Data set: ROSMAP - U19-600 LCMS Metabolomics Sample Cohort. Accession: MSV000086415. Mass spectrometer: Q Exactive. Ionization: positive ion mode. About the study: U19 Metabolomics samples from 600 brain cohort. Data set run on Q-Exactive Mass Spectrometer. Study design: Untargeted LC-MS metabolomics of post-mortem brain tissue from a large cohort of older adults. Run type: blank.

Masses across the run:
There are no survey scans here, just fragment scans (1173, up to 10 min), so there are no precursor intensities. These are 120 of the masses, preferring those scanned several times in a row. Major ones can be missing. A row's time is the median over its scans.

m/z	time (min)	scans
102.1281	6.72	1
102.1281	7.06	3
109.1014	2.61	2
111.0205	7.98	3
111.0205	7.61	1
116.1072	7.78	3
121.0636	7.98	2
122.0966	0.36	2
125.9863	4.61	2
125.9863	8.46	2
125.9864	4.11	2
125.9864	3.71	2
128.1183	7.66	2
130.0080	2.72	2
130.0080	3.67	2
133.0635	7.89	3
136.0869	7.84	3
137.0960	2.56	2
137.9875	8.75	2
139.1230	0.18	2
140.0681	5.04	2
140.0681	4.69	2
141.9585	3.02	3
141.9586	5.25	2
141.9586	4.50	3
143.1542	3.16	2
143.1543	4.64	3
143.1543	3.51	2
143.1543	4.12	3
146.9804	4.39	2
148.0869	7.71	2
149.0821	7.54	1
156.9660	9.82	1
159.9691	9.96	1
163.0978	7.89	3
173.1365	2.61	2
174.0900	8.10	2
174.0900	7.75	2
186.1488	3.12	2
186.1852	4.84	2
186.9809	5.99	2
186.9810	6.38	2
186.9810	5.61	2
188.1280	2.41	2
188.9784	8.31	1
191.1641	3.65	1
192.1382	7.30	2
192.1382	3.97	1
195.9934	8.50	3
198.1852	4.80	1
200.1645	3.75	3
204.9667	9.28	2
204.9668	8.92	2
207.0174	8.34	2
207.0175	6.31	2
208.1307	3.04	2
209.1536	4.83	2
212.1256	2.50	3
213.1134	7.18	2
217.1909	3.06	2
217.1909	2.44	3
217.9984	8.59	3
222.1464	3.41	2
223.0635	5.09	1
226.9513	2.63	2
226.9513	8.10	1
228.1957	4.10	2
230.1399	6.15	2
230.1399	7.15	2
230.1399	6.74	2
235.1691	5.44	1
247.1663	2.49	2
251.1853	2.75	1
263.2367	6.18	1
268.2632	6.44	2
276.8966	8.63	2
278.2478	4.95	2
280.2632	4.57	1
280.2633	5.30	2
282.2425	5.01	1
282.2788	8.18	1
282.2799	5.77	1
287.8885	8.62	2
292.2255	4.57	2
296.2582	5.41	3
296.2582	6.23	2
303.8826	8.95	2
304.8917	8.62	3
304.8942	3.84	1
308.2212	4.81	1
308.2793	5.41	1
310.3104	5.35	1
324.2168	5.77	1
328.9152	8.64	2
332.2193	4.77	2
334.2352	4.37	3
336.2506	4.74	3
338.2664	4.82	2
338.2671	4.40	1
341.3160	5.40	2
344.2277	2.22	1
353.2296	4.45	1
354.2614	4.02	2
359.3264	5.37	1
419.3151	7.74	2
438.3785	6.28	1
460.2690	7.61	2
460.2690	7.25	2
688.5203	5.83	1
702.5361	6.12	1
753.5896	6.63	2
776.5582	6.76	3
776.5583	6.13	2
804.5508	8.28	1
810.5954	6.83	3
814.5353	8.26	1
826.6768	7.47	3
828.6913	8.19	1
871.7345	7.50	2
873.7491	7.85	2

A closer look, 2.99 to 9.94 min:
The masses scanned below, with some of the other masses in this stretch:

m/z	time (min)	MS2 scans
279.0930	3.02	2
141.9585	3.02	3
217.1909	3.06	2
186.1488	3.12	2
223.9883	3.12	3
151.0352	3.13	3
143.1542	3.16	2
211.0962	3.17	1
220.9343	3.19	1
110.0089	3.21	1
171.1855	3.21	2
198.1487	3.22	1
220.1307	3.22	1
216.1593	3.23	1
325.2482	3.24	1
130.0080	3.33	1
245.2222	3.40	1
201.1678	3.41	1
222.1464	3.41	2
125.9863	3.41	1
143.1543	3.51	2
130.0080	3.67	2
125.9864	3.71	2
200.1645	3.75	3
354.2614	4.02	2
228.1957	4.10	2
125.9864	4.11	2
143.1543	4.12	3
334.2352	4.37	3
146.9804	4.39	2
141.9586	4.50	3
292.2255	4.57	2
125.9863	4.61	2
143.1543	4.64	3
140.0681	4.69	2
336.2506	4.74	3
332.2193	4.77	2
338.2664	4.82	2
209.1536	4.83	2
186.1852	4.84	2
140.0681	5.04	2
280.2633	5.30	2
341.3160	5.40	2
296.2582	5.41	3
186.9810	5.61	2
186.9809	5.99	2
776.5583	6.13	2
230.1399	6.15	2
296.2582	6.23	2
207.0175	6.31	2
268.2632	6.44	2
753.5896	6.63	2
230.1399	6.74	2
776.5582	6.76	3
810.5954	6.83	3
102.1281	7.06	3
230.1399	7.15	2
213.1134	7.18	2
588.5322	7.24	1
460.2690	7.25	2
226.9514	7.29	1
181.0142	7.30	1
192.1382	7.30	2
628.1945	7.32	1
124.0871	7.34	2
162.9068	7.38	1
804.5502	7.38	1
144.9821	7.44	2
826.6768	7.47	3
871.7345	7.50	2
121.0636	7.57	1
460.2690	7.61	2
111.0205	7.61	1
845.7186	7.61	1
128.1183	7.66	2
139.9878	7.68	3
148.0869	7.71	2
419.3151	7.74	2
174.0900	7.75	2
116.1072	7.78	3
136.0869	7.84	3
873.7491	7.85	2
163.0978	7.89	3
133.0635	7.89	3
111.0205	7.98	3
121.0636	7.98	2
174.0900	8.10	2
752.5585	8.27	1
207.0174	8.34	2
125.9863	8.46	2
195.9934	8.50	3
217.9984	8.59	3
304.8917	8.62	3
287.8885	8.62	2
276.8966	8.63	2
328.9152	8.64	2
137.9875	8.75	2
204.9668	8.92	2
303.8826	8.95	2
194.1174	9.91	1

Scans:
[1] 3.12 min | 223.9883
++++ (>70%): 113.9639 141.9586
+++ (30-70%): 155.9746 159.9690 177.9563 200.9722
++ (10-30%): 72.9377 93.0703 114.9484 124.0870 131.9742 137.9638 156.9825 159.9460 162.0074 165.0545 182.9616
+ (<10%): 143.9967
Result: Reads as inorganic or metal-containing ion. (p = 0.80)

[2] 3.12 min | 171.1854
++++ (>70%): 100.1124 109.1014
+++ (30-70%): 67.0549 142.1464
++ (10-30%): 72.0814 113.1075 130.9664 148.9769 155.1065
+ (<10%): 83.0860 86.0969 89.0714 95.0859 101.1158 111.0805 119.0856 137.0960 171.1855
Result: C10H23N2+; most likely C10H22N2 as [M+H]+. No structure assigned. (p = 0.84).
Assigned peaks:
  67.0549 C5H7+
  72.0814 C4H10N+ (C6H13N lost)
  83.0860 C6H11+ (C4H12N2 lost)
  86.0969 C5H12N+ (C5H11N lost)
  100.1124 C6H14N+ (C4H9N lost)
  113.1075 C6H13N2+ (C4H10 lost)
  171.1855 precursor

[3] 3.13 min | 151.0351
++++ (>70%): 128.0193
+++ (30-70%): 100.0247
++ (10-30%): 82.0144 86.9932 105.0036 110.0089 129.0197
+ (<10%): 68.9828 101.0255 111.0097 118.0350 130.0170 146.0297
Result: Probably not a sample metabolite as such: magnesium adduct ion, MgC5H7N2O2+. (p = 0.79)

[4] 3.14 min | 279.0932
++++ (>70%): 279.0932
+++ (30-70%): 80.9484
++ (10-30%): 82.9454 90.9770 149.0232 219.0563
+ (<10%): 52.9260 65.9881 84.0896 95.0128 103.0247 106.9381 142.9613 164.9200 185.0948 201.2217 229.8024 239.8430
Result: Composition C18H16OP+; not identified further. A better scan would help confirm this. Some main peaks are unassigned, so the spectrum may be mixed.

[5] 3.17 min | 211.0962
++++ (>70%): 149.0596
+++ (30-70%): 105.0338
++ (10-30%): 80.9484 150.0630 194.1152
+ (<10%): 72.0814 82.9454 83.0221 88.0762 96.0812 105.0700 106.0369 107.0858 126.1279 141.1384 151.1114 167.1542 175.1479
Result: [M+H]+ of C11H14O4, probably 2-(2-Hydroxyethoxy)ethyl benzoate, O=C(OCCOCCO)c1ccccc1. (p = 0.71). Likely class: Benzene and substituted derivatives. A better scan would help confirm this.
Ranked candidates for C11H14O4 [M+H]+:
  2-(2-Hydroxyethoxy)ethyl benzoate, O=C(OCCOCCO)c1ccccc1: 0.71
  none of these: 0.29
Assigned peaks:
  105.0338 C7H5O+ benzoyl
  107.0858 C8H11+
  149.0596 C9H9O2+ (C2H6O2 lost)

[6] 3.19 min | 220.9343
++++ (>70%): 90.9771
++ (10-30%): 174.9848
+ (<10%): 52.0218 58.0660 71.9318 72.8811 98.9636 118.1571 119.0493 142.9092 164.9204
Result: Reads as inorganic or metal-containing ion. A better scan would help confirm this. (p = 0.78)

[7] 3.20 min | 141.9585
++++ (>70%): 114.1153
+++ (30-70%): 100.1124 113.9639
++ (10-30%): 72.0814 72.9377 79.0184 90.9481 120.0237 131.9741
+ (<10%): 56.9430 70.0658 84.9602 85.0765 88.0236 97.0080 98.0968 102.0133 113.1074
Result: Probably not a sample metabolite as such: iron adduct ion, FeC3H4NO2+. (p = 0.97)

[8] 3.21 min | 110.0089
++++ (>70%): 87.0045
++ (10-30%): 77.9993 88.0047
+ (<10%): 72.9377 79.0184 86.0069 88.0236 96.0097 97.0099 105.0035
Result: Probably not a sample metabolite as such: magnesium adduct ion, MgC3H4NO2+. (p = 0.94)

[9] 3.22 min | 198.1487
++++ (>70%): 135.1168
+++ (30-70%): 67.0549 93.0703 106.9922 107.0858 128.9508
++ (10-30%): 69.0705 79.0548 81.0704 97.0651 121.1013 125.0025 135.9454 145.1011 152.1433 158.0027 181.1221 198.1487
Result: Ion formula probably C11H20NO2+. (p = 0.88).
Assigned peaks:
  67.0549 C5H7+
  69.0705 C5H9+
  79.0548 C6H7+
  81.0704 C6H9+
  93.0703 C7H9+
  97.0651 C6H9O+
  107.0858 C8H11+ (C3H9NO2 lost)
  121.1013 C9H13+ (C2H7NO2 lost)
  135.1168 C10H15+ (CH5NO2 lost)
  145.1011 C11H13+ (2 H2O + NH3 lost)
  152.1433 C10H18N+ (CH2O2 lost)
  181.1221 C11H17O2+ (NH3 lost)
  198.1487 precursor

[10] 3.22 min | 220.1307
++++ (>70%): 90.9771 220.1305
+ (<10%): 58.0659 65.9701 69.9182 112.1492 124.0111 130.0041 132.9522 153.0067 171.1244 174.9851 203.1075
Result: Reads as inorganic or metal-containing ion. A better scan would help confirm this. (p = 0.78)

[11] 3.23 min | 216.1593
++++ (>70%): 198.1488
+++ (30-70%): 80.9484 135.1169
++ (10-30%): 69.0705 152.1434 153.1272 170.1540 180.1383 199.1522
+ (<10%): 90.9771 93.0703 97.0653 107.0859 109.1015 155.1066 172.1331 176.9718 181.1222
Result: C11H22NO3+; most likely C11H21NO3 as [M+H]+. No structure assigned. (p = 0.88).
Ranked candidates for C11H21NO3 [M+H]+:
  11-amino-11-oxoundecanoic acid, NC(=O)CCCCCCCCCC(=O)O (in silico): 0.17
  none of these: 0.83
Assigned peaks:
  69.0705 C5H9+
  93.0703 C7H9+
  97.0653 C6H9O+
  107.0859 C8H11+
  109.1015 C8H13+
  135.1169 C10H15+
  152.1434 C10H18N+ (CH2O2 + H2O lost)
  153.1272 C10H17O+ (CH5NO2 lost)
  155.1066 C9H15O2+ (C2H7NO lost)
  170.1540 C10H20NO+ (CH2O2 lost)
  172.1331 C9H18NO2+ (C2H4O lost)
  180.1383 C11H18NO+ (2 H2O lost)
  181.1222 C11H17O2+ (H2O + NH3 lost)
  198.1488 C11H20NO2+ (H2O lost)

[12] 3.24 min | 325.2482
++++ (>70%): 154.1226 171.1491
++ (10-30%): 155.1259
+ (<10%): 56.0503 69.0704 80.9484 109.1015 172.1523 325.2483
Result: C18H33N2O3+; most likely C18H32N2O3 as [M+H]+. No structure assigned. (p = 0.82).
Assigned peaks:
  109.1015 C8H13+
  154.1226 C9H16NO+
  171.1491 C9H19N2O+
  325.2483 precursor

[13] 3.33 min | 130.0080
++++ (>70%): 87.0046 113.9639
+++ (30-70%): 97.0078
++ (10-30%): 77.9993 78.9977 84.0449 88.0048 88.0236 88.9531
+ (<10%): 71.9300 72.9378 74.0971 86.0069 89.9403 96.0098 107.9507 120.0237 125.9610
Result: No confident match or formula.

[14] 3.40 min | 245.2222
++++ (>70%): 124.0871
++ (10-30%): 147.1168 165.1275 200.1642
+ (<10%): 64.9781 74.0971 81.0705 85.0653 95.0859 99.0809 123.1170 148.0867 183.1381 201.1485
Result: Precursor loses C2H7N to 200.1642. Low-mass fragments fit 85.0653 C5H9O+, 74.0971 C4H12N+.

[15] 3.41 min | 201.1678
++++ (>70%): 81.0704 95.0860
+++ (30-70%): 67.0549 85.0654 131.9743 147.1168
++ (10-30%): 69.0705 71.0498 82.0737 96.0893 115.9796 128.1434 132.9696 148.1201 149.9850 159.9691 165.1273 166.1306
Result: Composition C11H22NO2+; not identified further. What was isolated is the M+1 isotope of that ion. (p = 0.94)

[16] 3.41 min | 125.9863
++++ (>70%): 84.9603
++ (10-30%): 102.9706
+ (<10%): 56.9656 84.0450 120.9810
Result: Probably not a sample metabolite as such: calcium adduct ion, CaC3H4NO2+. (p = 0.65)

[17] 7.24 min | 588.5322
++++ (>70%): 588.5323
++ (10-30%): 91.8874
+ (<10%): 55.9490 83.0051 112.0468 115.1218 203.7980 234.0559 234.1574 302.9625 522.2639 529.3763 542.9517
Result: Composition C36H71NNaO3+; not identified further. This ion alone may not settle the call.

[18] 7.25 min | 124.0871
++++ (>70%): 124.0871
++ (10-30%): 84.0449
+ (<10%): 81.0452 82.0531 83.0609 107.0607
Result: Composition C6H10N3+; not identified further.

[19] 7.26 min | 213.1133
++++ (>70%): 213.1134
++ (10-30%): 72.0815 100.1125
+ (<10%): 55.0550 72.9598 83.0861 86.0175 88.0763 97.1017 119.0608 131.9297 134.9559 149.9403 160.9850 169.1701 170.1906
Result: Ion formula probably C12H13N4+. This ion alone may not settle the call.

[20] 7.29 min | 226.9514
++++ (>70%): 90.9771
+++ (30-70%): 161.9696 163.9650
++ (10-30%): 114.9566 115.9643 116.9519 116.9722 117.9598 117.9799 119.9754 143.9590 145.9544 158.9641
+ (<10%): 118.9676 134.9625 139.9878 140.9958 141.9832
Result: Reads as salt cluster ion. (p = 0.80)

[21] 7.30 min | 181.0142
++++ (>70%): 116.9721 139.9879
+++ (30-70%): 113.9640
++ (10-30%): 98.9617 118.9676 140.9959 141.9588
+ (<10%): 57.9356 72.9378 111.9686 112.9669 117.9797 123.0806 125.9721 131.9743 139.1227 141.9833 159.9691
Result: Reads as inorganic or metal-containing ion. (p = 0.80)

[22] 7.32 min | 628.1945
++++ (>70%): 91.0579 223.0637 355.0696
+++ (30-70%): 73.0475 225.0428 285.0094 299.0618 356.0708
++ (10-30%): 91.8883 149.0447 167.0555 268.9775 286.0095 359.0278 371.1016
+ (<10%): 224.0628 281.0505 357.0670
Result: Reads as siloxane background ion. (p = 0.95)

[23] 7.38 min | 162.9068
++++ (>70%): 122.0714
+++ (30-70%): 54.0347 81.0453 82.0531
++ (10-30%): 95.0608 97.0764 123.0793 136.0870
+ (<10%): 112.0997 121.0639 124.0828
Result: Not annotated.

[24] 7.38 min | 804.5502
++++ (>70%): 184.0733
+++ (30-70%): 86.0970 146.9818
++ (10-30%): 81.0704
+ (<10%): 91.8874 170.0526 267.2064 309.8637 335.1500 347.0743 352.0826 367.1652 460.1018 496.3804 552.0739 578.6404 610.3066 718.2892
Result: Ion formula probably C44H80NNaO8P+. (p = 0.87).
Assigned peaks:
  81.0704 C6H9+
  86.0970 C5H12N+
  146.9818 C2H5NaO4P+
  367.1652 C17H29NaO5P+
  496.3804 C32H50NO3+

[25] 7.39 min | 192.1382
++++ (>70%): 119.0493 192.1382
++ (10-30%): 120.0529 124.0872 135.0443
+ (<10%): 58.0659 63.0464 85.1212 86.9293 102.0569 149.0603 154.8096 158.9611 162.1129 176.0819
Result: Composition C12H18NO+; not identified further. A better scan would help confirm this. (p = 0.98).
Assigned peaks:
  58.0659 C3H8N+
  119.0493 C8H7O+ (C4H11N lost)
  192.1382 precursor

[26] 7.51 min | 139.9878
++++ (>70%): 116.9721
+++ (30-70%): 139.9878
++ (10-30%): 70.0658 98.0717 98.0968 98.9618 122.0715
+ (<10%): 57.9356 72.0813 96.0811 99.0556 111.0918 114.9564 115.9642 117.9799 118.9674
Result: Reads as inorganic or metal-containing ion. (p = 0.80)

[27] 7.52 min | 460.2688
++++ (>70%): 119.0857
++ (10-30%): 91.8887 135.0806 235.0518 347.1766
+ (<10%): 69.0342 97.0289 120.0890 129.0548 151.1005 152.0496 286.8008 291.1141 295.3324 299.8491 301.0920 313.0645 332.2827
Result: Ion formula probably C26H38NO6+. A better scan would help confirm this. (p = 0.70).
Assigned peaks:
  69.0342 C4H5O+
  97.0289 C5H5O2+
  119.0857 C9H11+
  129.0548 C6H9O3+
  135.0806 C9H11O+
  152.0496 C11H6N+

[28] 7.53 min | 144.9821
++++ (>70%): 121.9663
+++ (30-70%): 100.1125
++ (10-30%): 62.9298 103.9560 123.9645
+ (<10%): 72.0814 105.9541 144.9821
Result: Reads as inorganic or metal-containing ion. (p = 0.80)

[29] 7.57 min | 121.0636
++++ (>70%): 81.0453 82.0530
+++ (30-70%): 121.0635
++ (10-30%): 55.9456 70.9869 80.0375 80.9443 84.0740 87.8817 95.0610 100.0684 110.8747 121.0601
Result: Low-mass fragments fit 81.0453 C4H5N2+.

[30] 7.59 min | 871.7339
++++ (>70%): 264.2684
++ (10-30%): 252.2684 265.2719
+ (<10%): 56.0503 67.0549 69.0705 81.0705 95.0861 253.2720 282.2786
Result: Ion formula probably C50H99N2O9+. (p = 0.67).
Assigned peaks:
  56.0503 C3H6N+
  252.2684 C17H34N+
  264.2684 C18H34N+

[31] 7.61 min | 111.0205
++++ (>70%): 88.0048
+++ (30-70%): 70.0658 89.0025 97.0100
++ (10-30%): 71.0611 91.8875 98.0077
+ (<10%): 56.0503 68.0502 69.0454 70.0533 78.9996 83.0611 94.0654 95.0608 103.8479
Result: Not annotated.

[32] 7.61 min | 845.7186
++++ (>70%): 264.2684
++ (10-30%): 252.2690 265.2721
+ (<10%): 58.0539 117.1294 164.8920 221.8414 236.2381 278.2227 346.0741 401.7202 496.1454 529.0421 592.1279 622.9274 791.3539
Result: Ion formula probably C48H97N2O9+. This ion alone may not settle the call. (p = 0.78).
Assigned peaks:
  236.2381 C16H30N+
  252.2690 C17H34N+
  264.2684 C18H34N+

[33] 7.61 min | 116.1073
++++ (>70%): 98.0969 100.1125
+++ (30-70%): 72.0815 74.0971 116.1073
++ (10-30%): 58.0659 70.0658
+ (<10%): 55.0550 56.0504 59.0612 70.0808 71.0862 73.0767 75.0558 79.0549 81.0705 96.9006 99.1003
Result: Composition C6H14NO+; not identified further. (p = 1.00). Likely class: Organooxygen compounds.
Assigned peaks:
  55.0550 C4H7+ (C2H7NO lost)
  56.0504 C3H6N+ (C3H8O lost)
  58.0659 C3H8N+ (C3H6O lost)
  70.0658 C4H8N+ (C2H6O lost)
  71.0862 C5H11+ (CH3NO lost)
  72.0815 C4H10N+ (C2H4O lost)
  74.0971 C4H12N+ (C2H2O lost)
  81.0705 C6H9+ (H2O + NH3 lost)
  98.0969 C6H12N+ (H2O lost)
  116.1073 precursor

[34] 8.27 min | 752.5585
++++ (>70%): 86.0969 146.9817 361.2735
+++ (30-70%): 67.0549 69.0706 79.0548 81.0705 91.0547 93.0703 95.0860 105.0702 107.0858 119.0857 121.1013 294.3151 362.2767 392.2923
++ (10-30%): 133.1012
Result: Composition C43H79NO7P+; not identified further. (p = 0.96). Likely class: Glycerophospholipids. A better scan would help confirm this.
Assigned peaks:
  67.0549 C5H7+
  69.0706 C5H9+
  79.0548 C6H7+
  81.0705 C6H9+
  86.0969 C5H12N+
  91.0547 C7H7+
  93.0703 C7H9+
  95.0860 C7H11+
  105.0702 C8H9+
  107.0858 C8H11+
  119.0857 C9H11+
  121.1013 C9H13+
  133.1012 C10H13+
  361.2735 C23H37O3+
  392.2923 C20H43NO4P+

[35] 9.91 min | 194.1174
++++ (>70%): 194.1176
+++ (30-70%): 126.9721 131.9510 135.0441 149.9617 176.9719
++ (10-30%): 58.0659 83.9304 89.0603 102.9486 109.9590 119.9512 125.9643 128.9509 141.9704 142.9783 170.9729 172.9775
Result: Reads as inorganic or metal-containing ion. A better scan would help confirm this. (p = 0.78)

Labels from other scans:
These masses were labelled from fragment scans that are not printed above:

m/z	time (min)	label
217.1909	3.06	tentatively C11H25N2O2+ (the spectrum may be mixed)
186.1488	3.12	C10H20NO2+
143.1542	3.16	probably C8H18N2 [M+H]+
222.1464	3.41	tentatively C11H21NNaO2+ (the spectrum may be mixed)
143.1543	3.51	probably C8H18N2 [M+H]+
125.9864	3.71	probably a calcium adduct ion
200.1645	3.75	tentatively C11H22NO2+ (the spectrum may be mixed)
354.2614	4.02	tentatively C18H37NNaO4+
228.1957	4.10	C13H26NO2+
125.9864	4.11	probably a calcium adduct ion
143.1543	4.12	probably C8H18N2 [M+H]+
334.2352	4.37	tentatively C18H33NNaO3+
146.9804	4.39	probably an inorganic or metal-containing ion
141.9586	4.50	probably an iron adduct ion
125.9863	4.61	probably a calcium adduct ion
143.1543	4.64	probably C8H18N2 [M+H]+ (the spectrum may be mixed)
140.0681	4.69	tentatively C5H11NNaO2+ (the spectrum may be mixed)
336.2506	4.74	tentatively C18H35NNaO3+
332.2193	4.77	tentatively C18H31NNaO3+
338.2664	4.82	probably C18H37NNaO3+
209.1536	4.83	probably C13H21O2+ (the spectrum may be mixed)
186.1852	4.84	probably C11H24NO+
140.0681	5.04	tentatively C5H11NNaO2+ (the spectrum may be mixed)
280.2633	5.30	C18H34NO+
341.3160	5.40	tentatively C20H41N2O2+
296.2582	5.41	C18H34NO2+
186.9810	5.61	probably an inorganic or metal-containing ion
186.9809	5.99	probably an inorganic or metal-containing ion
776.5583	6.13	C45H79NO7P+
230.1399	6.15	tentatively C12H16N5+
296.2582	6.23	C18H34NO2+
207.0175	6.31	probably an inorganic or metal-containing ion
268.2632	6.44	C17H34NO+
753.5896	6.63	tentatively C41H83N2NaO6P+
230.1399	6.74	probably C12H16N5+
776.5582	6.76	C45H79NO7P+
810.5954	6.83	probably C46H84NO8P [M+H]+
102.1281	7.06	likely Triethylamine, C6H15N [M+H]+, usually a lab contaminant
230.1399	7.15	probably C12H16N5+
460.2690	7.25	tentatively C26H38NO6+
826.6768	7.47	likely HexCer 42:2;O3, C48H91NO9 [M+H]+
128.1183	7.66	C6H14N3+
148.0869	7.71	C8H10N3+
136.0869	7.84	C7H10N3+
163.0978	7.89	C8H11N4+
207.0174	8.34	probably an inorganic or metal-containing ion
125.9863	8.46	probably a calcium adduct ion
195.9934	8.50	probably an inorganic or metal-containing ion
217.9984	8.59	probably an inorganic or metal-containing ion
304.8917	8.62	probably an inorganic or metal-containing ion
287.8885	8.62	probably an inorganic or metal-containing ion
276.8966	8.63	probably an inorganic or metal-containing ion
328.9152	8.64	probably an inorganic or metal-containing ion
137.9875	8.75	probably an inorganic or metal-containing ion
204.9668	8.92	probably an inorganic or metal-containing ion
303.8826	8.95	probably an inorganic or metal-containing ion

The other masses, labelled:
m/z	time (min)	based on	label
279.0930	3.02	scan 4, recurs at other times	probably C18H16OP+ (the spectrum may be mixed) (perhaps background, or a peak's tail)
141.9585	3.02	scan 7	probably an iron adduct ion
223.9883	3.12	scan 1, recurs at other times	probably an inorganic or metal-containing ion (perhaps background, or a peak's tail)
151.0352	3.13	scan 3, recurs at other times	probably a magnesium adduct ion (perhaps background, or a peak's tail)
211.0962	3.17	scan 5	likely 2-(2-Hydroxyethoxy)ethyl benzoate, C11H14O4 [M+H]+, usually a lab contaminant
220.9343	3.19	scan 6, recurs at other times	probably an inorganic or metal-containing ion (perhaps background, or a peak's tail)
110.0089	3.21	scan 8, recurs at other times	probably a magnesium adduct ion (perhaps background, or a peak's tail)
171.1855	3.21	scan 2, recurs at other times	probably C10H22N2 [M+H]+ (perhaps background, or a peak's tail)
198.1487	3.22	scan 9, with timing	probably [M+H-H2O]+ of the molecule that gives 216.1593 (C11H21NO3)
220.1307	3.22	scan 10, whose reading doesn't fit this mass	unassigned
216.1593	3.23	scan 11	probably C11H21NO3 [M+H]+
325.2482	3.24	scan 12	probably C18H32N2O3 [M+H]+
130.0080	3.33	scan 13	unassigned
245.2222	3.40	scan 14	unassigned
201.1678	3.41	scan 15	perhaps an isotope peak of C11H22NO2+
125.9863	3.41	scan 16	probably a calcium adduct ion
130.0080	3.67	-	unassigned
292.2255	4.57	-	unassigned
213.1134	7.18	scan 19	tentatively C12H13N4+
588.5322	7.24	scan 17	probably C36H71NNaO3+
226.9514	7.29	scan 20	probably a salt cluster ion
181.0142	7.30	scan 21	probably an inorganic or metal-containing ion
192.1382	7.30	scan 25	probably C12H18NO+
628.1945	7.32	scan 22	probably a siloxane background ion
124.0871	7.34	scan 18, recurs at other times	probably C6H10N3+ (perhaps background, or a peak's tail)
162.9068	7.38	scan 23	unassigned
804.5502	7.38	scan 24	tentatively C44H80NNaO8P+
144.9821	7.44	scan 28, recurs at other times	probably an inorganic or metal-containing ion (perhaps background, or a peak's tail)
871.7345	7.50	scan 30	tentatively C50H99N2O9+
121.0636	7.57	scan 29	unassigned
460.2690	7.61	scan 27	tentatively C26H38NO6+
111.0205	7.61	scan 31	unassigned
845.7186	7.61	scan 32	tentatively C48H97N2O9+
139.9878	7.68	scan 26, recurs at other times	probably an inorganic or metal-containing ion (perhaps background, or a peak's tail)
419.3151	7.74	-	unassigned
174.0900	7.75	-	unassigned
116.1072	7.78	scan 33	C6H14NO+
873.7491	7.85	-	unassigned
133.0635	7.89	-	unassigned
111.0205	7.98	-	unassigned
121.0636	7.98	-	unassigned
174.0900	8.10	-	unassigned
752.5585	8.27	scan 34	probably C43H79NO7P+
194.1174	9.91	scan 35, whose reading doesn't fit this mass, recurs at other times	unassigned (perhaps background, or a peak's tail)

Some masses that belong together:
- At 3.23 min, 2 masses probably come from one molecule, C11H21NO3: 216.1593 [M+H]+ and 198.1487 [M+H-H2O]+.